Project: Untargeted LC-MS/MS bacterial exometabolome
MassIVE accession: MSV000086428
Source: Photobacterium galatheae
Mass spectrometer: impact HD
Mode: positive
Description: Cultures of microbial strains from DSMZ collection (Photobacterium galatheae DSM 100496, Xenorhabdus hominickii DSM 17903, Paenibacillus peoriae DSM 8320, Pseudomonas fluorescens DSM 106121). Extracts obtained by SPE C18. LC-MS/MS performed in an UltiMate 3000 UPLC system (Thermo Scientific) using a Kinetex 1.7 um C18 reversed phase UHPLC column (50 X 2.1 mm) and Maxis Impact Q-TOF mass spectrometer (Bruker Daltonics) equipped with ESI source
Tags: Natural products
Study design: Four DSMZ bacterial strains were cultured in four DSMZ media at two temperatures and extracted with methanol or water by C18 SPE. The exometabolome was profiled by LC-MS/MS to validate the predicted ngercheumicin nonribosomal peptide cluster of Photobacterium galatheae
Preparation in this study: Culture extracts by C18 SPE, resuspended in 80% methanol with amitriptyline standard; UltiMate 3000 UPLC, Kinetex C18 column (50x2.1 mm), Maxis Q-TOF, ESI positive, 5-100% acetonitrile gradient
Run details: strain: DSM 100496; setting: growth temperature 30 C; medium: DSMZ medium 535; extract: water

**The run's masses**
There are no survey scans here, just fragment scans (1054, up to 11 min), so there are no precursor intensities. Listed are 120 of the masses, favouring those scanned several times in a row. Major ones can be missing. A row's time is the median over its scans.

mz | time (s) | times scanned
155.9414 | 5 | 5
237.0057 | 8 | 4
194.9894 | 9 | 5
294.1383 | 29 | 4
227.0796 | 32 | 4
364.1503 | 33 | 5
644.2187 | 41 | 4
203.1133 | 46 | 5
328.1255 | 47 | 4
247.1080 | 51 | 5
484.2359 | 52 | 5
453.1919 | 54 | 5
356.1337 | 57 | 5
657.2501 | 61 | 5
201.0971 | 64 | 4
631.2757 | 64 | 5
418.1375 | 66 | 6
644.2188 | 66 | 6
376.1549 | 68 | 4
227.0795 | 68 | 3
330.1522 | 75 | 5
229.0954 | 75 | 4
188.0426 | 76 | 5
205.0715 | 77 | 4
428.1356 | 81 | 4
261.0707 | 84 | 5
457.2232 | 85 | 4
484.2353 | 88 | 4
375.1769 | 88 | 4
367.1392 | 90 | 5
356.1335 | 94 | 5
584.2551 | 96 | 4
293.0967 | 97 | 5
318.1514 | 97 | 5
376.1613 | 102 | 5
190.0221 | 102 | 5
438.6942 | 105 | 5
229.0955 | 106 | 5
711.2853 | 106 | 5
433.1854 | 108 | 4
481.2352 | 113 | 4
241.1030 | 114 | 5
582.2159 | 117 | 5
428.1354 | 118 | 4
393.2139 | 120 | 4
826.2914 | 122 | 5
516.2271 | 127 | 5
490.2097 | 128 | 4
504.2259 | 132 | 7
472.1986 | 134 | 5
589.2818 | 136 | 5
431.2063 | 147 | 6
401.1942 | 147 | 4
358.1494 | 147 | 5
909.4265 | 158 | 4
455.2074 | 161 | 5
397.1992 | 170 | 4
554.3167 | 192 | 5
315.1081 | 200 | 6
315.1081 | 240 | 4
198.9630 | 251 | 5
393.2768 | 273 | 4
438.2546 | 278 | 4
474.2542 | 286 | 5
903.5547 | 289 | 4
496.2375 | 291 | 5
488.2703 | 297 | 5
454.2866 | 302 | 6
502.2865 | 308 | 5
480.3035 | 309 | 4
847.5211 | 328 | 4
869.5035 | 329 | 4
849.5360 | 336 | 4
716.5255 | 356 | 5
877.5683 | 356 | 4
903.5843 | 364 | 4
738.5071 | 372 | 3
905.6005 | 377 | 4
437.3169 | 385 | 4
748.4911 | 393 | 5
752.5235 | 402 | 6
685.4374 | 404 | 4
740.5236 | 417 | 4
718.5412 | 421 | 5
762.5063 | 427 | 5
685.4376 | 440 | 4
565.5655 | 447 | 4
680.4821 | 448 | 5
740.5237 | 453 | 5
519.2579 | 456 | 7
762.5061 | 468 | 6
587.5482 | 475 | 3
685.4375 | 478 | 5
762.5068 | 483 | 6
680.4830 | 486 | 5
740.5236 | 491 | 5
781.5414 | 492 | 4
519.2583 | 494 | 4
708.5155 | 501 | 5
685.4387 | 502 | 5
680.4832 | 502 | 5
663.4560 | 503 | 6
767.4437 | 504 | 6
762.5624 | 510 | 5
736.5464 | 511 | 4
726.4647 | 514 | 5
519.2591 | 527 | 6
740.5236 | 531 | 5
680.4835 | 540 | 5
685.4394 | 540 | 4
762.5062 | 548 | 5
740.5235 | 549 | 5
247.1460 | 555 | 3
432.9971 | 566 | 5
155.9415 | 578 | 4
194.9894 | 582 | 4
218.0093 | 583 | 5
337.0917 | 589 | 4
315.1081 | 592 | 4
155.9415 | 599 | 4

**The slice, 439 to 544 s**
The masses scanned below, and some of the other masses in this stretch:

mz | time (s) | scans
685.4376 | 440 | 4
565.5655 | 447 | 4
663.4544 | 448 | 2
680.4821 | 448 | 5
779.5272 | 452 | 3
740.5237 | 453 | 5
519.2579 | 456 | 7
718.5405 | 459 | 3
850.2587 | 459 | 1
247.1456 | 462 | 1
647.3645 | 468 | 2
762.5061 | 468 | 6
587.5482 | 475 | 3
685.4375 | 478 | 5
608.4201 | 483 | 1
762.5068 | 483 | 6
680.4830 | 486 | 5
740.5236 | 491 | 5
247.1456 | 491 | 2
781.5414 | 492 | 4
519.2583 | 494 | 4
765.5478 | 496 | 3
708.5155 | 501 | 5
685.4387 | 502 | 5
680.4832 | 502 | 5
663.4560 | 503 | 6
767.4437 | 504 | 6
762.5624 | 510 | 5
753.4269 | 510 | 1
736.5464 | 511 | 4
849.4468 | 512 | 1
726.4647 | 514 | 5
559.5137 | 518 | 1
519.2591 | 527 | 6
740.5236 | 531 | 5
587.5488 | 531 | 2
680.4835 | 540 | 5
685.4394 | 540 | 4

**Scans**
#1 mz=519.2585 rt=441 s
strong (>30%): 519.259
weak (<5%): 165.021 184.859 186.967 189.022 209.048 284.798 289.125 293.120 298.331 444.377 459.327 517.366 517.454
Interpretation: Best ion formula, uncertain: C27H34F3N4O3+. A better scan would help confirm this.

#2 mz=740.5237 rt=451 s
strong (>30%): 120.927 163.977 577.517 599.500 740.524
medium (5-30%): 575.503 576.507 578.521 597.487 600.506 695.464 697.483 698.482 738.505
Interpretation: Best ion formula, uncertain: C39H76NNaO8P+. Confidence 0.80. Likely class: Glycerophospholipids.
Peak formulas, by exact mass: m/z 599.500 C37H68NaO4+; m/z 695.464 C37H69NaO8P+; m/z 697.483 C37H71NaO8P+; m/z 740.524 C39H76NNaO8P+ precursor

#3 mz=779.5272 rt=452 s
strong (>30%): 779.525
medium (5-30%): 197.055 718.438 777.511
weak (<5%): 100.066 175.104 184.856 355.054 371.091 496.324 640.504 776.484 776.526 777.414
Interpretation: No formula scored well. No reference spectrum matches.

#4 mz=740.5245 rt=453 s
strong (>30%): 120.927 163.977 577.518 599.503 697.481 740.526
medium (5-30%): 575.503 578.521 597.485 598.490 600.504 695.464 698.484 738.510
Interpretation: Best ion formula, uncertain: C39H76NNaO8P+. Confidence 0.80. Likely class: Glycerophospholipids.
Peak formulas, by exact mass: m/z 599.503 C37H68NaO4+; m/z 695.464 C37H69NaO8P+; m/z 697.481 C37H71NaO8P+; m/z 740.526 C39H76NNaO8P+ precursor

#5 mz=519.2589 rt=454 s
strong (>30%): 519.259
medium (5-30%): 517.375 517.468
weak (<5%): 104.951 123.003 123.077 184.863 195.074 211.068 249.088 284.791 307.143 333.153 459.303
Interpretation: Best ion formula, uncertain: C27H34F3N4O3+. A better scan would help confirm this.

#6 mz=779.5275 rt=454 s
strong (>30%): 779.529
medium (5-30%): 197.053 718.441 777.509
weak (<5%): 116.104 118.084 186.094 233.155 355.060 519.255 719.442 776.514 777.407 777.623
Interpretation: No formula scored well. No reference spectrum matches.

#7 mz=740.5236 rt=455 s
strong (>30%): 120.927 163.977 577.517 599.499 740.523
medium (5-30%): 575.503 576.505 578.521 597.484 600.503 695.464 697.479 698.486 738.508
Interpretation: Best ion formula, uncertain: C39H76NNaO8P+. Confidence 0.80. Likely class: Glycerophospholipids.
Peak formulas, by exact mass: m/z 599.499 C37H68NaO4+; m/z 695.464 C37H69NaO8P+; m/z 697.479 C37H71NaO8P+; m/z 740.523 C39H76NNaO8P+ precursor

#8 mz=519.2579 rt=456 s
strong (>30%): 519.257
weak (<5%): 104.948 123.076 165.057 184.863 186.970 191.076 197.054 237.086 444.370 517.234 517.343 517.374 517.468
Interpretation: Best ion formula, uncertain: C27H34F3N4O3+. A better scan would help confirm this.

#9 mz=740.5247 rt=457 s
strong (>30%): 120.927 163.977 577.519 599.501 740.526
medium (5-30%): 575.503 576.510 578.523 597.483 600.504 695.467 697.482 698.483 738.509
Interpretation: A weak lead: PE 34:1, C39H76NO8P, [M+Na]+. Confidence 0.68.
Peak formulas, by exact mass: m/z 599.501 C37H68NaO4+; m/z 600.504 C33H72NNaO4P+; m/z 695.467 C37H69NaO8P+; m/z 697.482 C37H71NaO8P+; m/z 740.526 C39H76NNaO8P+ precursor

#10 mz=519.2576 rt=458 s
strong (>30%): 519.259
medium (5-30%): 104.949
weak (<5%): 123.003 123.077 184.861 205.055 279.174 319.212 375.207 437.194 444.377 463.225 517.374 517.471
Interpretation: Best ion formula, uncertain: C27H34F3N4O3+. A better scan would help confirm this.

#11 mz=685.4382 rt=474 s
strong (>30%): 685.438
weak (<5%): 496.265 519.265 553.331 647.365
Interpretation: Best ion formula, uncertain: C42H63NaO4P+. Another ion of the same compound would help confirm this.

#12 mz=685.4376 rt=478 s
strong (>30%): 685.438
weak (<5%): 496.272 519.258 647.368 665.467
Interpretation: Best ion formula, uncertain: C42H63NaO4P+. Another ion of the same compound would help confirm this.

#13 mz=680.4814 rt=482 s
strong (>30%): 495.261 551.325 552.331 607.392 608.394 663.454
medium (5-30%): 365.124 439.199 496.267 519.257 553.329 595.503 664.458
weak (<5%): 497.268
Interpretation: [M+NH4]+ of C42H63O4P; probably Tris(2,4-di-tert-butylphenyl)phosphate, CC(C)(C)c1ccc(OP(=O)(Oc2ccc(C(C)(C)C)cc2C(C)(C)C)Oc2ccc(C(C)(C)C)cc2C(C)(C)C)c(C(C)(C)C)c1 or a near isomer. Confidence 0.74. Likely class: Organic phosphoric acids and derivatives.
Ranked candidates for C42H63O4P [M+NH4]+: Tris(2,4-di-tert-butylphenyl)phosphate, CC(C)(C)c1ccc(OP(=O)(Oc2ccc(C(C)(C)C)cc2C(C)(C)C)Oc2ccc(C(C)(C)C)cc2C(C)(C)C)c(C(C)(C)C)c1 0.49; not listed 0.51
Peak formulas, by exact mass: m/z 551.325 C34H48O4P+; m/z 607.392 C38H56O4P+; m/z 663.454 C42H64O4P+

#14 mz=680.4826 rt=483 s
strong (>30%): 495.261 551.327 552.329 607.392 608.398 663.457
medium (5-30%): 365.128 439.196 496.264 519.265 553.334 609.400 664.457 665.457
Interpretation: [M+NH4]+ of C42H63O4P; probably Tris(2,4-di-tert-butylphenyl)phosphate, CC(C)(C)c1ccc(OP(=O)(Oc2ccc(C(C)(C)C)cc2C(C)(C)C)Oc2ccc(C(C)(C)C)cc2C(C)(C)C)c(C(C)(C)C)c1 or a near isomer. Confidence 0.74. Likely class: Organic phosphoric acids and derivatives.
Ranked candidates for C42H63O4P [M+NH4]+: Tris(2,4-di-tert-butylphenyl)phosphate, CC(C)(C)c1ccc(OP(=O)(Oc2ccc(C(C)(C)C)cc2C(C)(C)C)Oc2ccc(C(C)(C)C)cc2C(C)(C)C)c(C(C)(C)C)c1 0.49; not listed 0.51
Peak formulas, by exact mass: m/z 365.128 C22H22O3P+; m/z 551.327 C34H48O4P+; m/z 607.392 C38H56O4P+; m/z 663.457 C42H64O4P+

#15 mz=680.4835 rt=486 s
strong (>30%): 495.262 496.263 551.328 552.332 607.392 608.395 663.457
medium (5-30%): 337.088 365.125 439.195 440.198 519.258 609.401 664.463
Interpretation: Best ion formula, uncertain: C42H67NO4P+. Confidence 0.86. Likely class: Organic phosphoric acids and derivatives.
Peak formulas, by exact mass: m/z 495.262 C30H40O4P+; m/z 551.328 C34H48O4P+; m/z 607.392 C38H56O4P+; m/z 663.457 C42H64O4P+

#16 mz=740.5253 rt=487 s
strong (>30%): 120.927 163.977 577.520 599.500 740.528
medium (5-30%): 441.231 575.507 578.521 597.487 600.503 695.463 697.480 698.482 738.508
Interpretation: A weak lead: PE 34:1, C39H76NO8P, [M+Na]+. Confidence 0.68.
Peak formulas, by exact mass: m/z 575.507 C37H67O4+; m/z 599.500 C37H68NaO4+; m/z 695.463 C37H69NaO8P+; m/z 697.480 C37H71NaO8P+; m/z 740.528 C39H76NNaO8P+ precursor

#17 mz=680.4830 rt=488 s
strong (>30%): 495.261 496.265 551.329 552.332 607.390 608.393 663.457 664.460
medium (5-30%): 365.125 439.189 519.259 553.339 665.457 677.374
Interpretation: Best ion formula, uncertain: C42H67NO4P+. Confidence 0.75. Likely class: Organic phosphoric acids and derivatives.
Peak formulas, by exact mass: m/z 551.329 C34H48O4P+; m/z 607.390 C38H56O4P+; m/z 663.457 C42H64O4P+

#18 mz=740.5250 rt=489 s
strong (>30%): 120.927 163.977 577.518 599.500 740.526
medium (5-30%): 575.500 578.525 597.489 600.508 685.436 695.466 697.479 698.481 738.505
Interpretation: A weak lead: PE 34:1, C39H76NO8P, [M+Na]+. Confidence 0.68.
Peak formulas, by exact mass: m/z 599.500 C37H68NaO4+; m/z 695.466 C37H69NaO8P+; m/z 697.479 C37H71NaO8P+; m/z 740.526 C39H76NNaO8P+ precursor

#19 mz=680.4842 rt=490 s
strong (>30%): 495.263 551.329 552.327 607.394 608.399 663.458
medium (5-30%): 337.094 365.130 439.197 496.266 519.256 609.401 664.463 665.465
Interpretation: Best ion formula, uncertain: C42H67NO4P+. Confidence 0.75. Likely class: Organic phosphoric acids and derivatives.
Peak formulas, by exact mass: m/z 495.263 C30H40O4P+; m/z 551.329 C34H48O4P+; m/z 552.327 C33H47NO4P+; m/z 607.394 C38H56O4P+; m/z 663.458 C42H64O4P+

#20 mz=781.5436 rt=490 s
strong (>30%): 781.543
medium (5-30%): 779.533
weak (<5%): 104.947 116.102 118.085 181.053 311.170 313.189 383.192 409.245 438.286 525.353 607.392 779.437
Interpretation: Best ion formula, uncertain: C41H79N2NaO8P+. Another ion of the same compound would help confirm this.

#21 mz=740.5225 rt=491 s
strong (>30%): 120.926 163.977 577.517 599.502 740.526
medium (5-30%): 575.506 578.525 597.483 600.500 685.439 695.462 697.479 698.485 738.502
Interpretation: Best ion formula, uncertain: C39H76NNaO8P+. Confidence 0.80. Likely class: Glycerophospholipids.
Peak formulas, by exact mass: m/z 575.506 C37H67O4+; m/z 599.502 C37H68NaO4+; m/z 695.462 C37H69NaO8P+; m/z 697.479 C37H71NaO8P+; m/z 740.526 C39H76NNaO8P+ precursor

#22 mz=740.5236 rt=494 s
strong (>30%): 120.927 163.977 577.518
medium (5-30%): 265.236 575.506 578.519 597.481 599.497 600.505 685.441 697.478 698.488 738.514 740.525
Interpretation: A weak lead: PE 34:1, C39H76NO8P, [M+Na]+. Confidence 0.67.
Peak formulas, by exact mass: m/z 575.506 C37H67O4+; m/z 600.505 C33H72NNaO4P+; m/z 697.478 C37H71NaO8P+; m/z 740.525 C39H76NNaO8P+ precursor

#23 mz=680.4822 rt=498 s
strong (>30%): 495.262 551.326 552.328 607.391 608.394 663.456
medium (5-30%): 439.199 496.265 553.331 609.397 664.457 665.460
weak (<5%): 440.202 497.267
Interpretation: Best ion formula, uncertain: C42H67NO4P+. Confidence 0.75. Likely class: Organic phosphoric acids and derivatives.
Peak formulas, by exact mass: m/z 495.262 C30H40O4P+; m/z 551.326 C34H48O4P+; m/z 607.391 C38H56O4P+; m/z 663.456 C42H64O4P+

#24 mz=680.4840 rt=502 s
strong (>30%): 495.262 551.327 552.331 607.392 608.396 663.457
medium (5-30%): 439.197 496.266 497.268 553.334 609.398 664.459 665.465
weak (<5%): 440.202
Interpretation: Likely Tris(2,4-di-tert-butylphenyl)phosphate, CC(C)(C)c1ccc(OP(=O)(Oc2ccc(C(C)(C)C)cc2C(C)(C)C)Oc2ccc(C(C)(C)C)cc2C(C)(C)C)c(C(C)(C)C)c1 (C42H63O4P, [M+NH4]+). Confidence 0.80. Likely class: Organic phosphoric acids and derivatives.
Ranked candidates for C42H63O4P [M+NH4]+: Tris(2,4-di-tert-butylphenyl)phosphate, CC(C)(C)c1ccc(OP(=O)(Oc2ccc(C(C)(C)C)cc2C(C)(C)C)Oc2ccc(C(C)(C)C)cc2C(C)(C)C)c(C(C)(C)C)c1 0.80; not listed 0.20
Peak formulas, by exact mass: m/z 495.262 C30H40O4P+; m/z 551.327 C34H48O4P+; m/z 607.392 C38H56O4P+; m/z 663.457 C42H64O4P+

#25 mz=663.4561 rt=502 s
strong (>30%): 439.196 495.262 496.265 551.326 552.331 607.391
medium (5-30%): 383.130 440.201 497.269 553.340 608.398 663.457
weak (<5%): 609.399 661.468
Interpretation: Comes out with scan 24, and together they fit one molecule, C42H63O4P, as [M+NH4]+ there and [M+H]+ here. Likely Tris(2,4-di-tert-butylphenyl)phosphate, CC(C)(C)c1ccc(OP(=O)(Oc2ccc(C(C)(C)C)cc2C(C)(C)C)Oc2ccc(C(C)(C)C)cc2C(C)(C)C)c(C(C)(C)C)c1 (C42H63O4P, [M+H]+). Confidence 0.84. Likely class: Organic phosphoric acids and derivatives.
Ranked candidates for C42H63O4P [M+H]+: Tris(2,4-di-tert-butylphenyl)phosphate, CC(C)(C)c1ccc(OP(=O)(Oc2ccc(C(C)(C)C)cc2C(C)(C)C)Oc2ccc(C(C)(C)C)cc2C(C)(C)C)c(C(C)(C)C)c1 0.84; not listed 0.16
Peak formulas, by exact mass: m/z 495.262 C30H40O4P+; m/z 551.326 C34H48O4P+; m/z 553.340 C34H50O4P+; m/z 607.391 C38H56O4P+; m/z 663.457 C42H64O4P+ precursor

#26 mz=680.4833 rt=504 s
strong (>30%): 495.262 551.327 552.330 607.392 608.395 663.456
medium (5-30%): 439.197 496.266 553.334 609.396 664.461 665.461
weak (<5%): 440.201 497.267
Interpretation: Tentatively Tris(2,4-di-tert-butylphenyl)phosphate, CC(C)(C)c1ccc(OP(=O)(Oc2ccc(C(C)(C)C)cc2C(C)(C)C)Oc2ccc(C(C)(C)C)cc2C(C)(C)C)c(C(C)(C)C)c1 (C42H63O4P, [M+NH4]+). Confidence 0.68. Likely class: Organic phosphoric acids and derivatives.
Ranked candidates for C42H63O4P [M+NH4]+: Tris(2,4-di-tert-butylphenyl)phosphate, CC(C)(C)c1ccc(OP(=O)(Oc2ccc(C(C)(C)C)cc2C(C)(C)C)Oc2ccc(C(C)(C)C)cc2C(C)(C)C)c(C(C)(C)C)c1 0.68; tris(3,5-ditert-butylphenyl) phosphate, CC(C)(C)c1cc(OP(=O)(Oc2cc(C(C)(C)C)cc(C(C)(C)C)c2)Oc2cc(C(C)(C)C)cc(C(C)(C)C)c2)cc(C(C)(C)C)c1 0.04; not listed 0.28
Peak formulas, by exact mass: m/z 495.262 C30H40O4P+; m/z 551.327 C34H48O4P+; m/z 607.392 C38H56O4P+; m/z 663.456 C42H64O4P+

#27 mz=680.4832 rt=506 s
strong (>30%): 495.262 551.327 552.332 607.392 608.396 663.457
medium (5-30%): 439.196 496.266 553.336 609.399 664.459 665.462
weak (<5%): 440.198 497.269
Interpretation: Likely Tris(2,4-di-tert-butylphenyl)phosphate, CC(C)(C)c1ccc(OP(=O)(Oc2ccc(C(C)(C)C)cc2C(C)(C)C)Oc2ccc(C(C)(C)C)cc2C(C)(C)C)c(C(C)(C)C)c1 (C42H63O4P, [M+NH4]+). Confidence 0.80. Likely class: Organic phosphoric acids and derivatives.
Ranked candidates for C42H63O4P [M+NH4]+: Tris(2,4-di-tert-butylphenyl)phosphate, CC(C)(C)c1ccc(OP(=O)(Oc2ccc(C(C)(C)C)cc2C(C)(C)C)Oc2ccc(C(C)(C)C)cc2C(C)(C)C)c(C(C)(C)C)c1 0.80; not listed 0.20
Peak formulas, by exact mass: m/z 495.262 C30H40O4P+; m/z 551.327 C34H48O4P+; m/z 607.392 C38H56O4P+; m/z 663.457 C42H64O4P+

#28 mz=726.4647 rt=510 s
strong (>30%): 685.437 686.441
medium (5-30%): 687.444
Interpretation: Formula candidates: C35H68NO14+, score 0.09. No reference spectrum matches.

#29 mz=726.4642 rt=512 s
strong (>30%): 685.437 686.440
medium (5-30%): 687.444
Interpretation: Formula candidates: C35H68NO14+, score 0.09. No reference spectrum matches.

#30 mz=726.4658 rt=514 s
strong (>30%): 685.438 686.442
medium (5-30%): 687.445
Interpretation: Formula candidates: C35H68NO14+, score 0.09. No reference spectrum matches.

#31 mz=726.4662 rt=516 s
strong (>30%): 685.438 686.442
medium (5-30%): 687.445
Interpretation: Formula candidates: C35H68NO14+, score 0.09. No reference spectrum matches.

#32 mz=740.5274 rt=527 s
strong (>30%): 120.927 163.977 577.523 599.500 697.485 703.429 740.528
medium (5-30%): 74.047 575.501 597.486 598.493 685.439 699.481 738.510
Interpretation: A weak lead: PE 34:1, C39H76NO8P, [M+Na]+. Confidence 0.66.
Peak formulas, by exact mass: m/z 577.523 C37H69O4+; m/z 599.500 C37H68NaO4+; m/z 740.528 C39H76NNaO8P+ precursor

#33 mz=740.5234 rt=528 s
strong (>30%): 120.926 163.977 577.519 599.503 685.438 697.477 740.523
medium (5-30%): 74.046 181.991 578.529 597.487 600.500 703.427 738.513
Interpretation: A weak lead: PE 34:1, C39H76NO8P, [M+Na]+. Confidence 0.65.
Peak formulas, by exact mass: m/z 599.503 C37H68NaO4+; m/z 697.477 C37H71NaO8P+; m/z 740.523 C39H76NNaO8P+ precursor

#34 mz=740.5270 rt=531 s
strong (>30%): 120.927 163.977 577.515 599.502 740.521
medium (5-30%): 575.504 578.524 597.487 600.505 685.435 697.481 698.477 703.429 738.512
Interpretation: Best ion formula, uncertain: C39H76NNaO8P+.

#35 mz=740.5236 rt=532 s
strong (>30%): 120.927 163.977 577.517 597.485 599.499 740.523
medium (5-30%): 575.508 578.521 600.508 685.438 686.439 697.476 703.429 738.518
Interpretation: Best ion formula, uncertain: C39H76NNaO8P+. Confidence 0.80. Likely class: Glycerophospholipids.
Peak formulas, by exact mass: m/z 575.508 C37H67O4+; m/z 599.499 C37H68NaO4+; m/z 697.476 C37H71NaO8P+; m/z 740.523 C39H76NNaO8P+ precursor

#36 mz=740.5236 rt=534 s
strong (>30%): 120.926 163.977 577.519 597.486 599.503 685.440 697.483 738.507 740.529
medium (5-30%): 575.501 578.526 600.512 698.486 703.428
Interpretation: A weak lead: PE 34:1, C39H76NO8P, [M+Na]+. Confidence 0.66.
Peak formulas, by exact mass: m/z 599.503 C37H68NaO4+; m/z 697.483 C37H71NaO8P+

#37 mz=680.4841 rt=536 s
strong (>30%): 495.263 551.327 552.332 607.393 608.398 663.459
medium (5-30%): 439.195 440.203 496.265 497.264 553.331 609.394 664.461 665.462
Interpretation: [M+NH4]+ of C42H63O4P; probably Tris(2,4-di-tert-butylphenyl)phosphate, CC(C)(C)c1ccc(OP(=O)(Oc2ccc(C(C)(C)C)cc2C(C)(C)C)Oc2ccc(C(C)(C)C)cc2C(C)(C)C)c(C(C)(C)C)c1 or a near isomer. Confidence 0.84. Likely class: Organic phosphoric acids and derivatives.
Ranked candidates for C42H63O4P [M+NH4]+: Tris(2,4-di-tert-butylphenyl)phosphate, CC(C)(C)c1ccc(OP(=O)(Oc2ccc(C(C)(C)C)cc2C(C)(C)C)Oc2ccc(C(C)(C)C)cc2C(C)(C)C)c(C(C)(C)C)c1 0.41; not listed 0.59
Peak formulas, by exact mass: m/z 495.263 C30H40O4P+; m/z 551.327 C34H48O4P+; m/z 607.393 C38H56O4P+; m/z 663.459 C42H64O4P+

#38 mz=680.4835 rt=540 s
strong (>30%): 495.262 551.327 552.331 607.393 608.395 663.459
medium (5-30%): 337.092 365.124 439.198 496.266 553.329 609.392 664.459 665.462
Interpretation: [M+NH4]+ of C42H63O4P; probably Tris(2,4-di-tert-butylphenyl)phosphate, CC(C)(C)c1ccc(OP(=O)(Oc2ccc(C(C)(C)C)cc2C(C)(C)C)Oc2ccc(C(C)(C)C)cc2C(C)(C)C)c(C(C)(C)C)c1 or a near isomer. Confidence 0.74. Likely class: Organic phosphoric acids and derivatives.
Ranked candidates for C42H63O4P [M+NH4]+: Tris(2,4-di-tert-butylphenyl)phosphate, CC(C)(C)c1ccc(OP(=O)(Oc2ccc(C(C)(C)C)cc2C(C)(C)C)Oc2ccc(C(C)(C)C)cc2C(C)(C)C)c(C(C)(C)C)c1 0.37; not listed 0.63
Peak formulas, by exact mass: m/z 495.262 C30H40O4P+; m/z 551.327 C34H48O4P+; m/z 607.393 C38H56O4P+; m/z 663.459 C42H64O4P+

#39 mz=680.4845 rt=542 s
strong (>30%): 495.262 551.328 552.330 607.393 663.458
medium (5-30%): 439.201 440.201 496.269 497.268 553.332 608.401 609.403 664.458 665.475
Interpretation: [M+NH4]+ of C42H63O4P; probably Tris(2,4-di-tert-butylphenyl)phosphate, CC(C)(C)c1ccc(OP(=O)(Oc2ccc(C(C)(C)C)cc2C(C)(C)C)Oc2ccc(C(C)(C)C)cc2C(C)(C)C)c(C(C)(C)C)c1 or a near isomer. Confidence 0.74. Likely class: Organic phosphoric acids and derivatives.
Ranked candidates for C42H63O4P [M+NH4]+: Tris(2,4-di-tert-butylphenyl)phosphate, CC(C)(C)c1ccc(OP(=O)(Oc2ccc(C(C)(C)C)cc2C(C)(C)C)Oc2ccc(C(C)(C)C)cc2C(C)(C)C)c(C(C)(C)C)c1 0.37; not listed 0.63
Peak formulas, by exact mass: m/z 439.201 C26H32O4P+; m/z 495.262 C30H40O4P+; m/z 551.328 C34H48O4P+; m/z 607.393 C38H56O4P+; m/z 663.458 C42H64O4P+

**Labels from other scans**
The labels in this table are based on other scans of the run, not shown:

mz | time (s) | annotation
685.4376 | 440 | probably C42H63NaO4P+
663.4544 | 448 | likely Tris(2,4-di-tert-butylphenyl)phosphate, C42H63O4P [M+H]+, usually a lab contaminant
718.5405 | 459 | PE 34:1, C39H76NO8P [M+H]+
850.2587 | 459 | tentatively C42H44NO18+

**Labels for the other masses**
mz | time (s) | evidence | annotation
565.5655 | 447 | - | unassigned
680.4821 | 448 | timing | probably [M+NH4]+ of the molecule that gives 663.4544 (likely Tris(2,4-di-tert-butylphenyl)phosphate), usually a lab contaminant
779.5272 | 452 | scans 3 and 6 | unassigned
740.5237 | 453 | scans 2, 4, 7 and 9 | tentatively PE 34:1, C39H76NO8P [M+Na]+
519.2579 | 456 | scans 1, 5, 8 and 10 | tentatively C27H34F3N4O3+
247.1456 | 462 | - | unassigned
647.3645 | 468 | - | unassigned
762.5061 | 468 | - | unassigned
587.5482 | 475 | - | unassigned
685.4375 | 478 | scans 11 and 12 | tentatively C42H63NaO4P+
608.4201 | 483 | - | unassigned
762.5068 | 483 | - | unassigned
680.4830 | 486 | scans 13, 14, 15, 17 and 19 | likely Tris(2,4-di-tert-butylphenyl)phosphate or an isomer, C42H63O4P [M+NH4]+, usually a lab contaminant
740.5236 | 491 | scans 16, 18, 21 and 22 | tentatively PE 34:1, C39H76NO8P [M+Na]+
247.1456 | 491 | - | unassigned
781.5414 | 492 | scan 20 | tentatively C41H79N2NaO8P+
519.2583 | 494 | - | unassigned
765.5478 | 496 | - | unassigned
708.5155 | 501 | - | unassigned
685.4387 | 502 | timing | probably [M+Na]+ of the molecule that gives 663.4560 (likely Tris(2,4-di-tert-butylphenyl)phosphate), usually a lab contaminant
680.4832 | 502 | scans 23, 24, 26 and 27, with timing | probably [M+NH4]+ of the molecule that gives 663.4560 (likely Tris(2,4-di-tert-butylphenyl)phosphate), usually a lab contaminant
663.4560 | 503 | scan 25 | likely Tris(2,4-di-tert-butylphenyl)phosphate, C42H63O4P [M+H]+, usually a lab contaminant
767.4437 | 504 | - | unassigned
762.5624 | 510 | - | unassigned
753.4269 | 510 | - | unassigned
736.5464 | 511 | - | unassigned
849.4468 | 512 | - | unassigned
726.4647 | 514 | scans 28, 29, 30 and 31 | unassigned
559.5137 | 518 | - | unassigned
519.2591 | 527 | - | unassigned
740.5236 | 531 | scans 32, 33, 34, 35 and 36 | tentatively PE 34:1, C39H76NO8P [M+Na]+
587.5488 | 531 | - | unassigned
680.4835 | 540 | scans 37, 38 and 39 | likely Tris(2,4-di-tert-butylphenyl)phosphate or an isomer, C42H63O4P [M+NH4]+, usually a lab contaminant
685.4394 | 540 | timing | probably [M+Na]+ of the molecule that gives 680.4835 (likely Tris(2,4-di-tert-butylphenyl)phosphate or an isomer), usually a lab contaminant

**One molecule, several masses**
- At 448 s, 2 masses probably come from one molecule, likely Tris(2,4-di-tert-butylphenyl)phosphate (C42H63O4P), usually a lab contaminant: 663.4544 [M+H]+ and 680.4821 [M+NH4]+.
- At 503 s, 3 masses probably come from one molecule, likely Tris(2,4-di-tert-butylphenyl)phosphate (C42H63O4P), usually a lab contaminant: 663.4560 [M+H]+, 685.4387 [M+Na]+ and 680.4832 [M+NH4]+.
- At 540 s, 2 masses probably come from one molecule, likely Tris(2,4-di-tert-butylphenyl)phosphate or an isomer (C42H63O4P), usually a lab contaminant: 680.4835 [M+NH4]+ and 685.4394 [M+Na]+.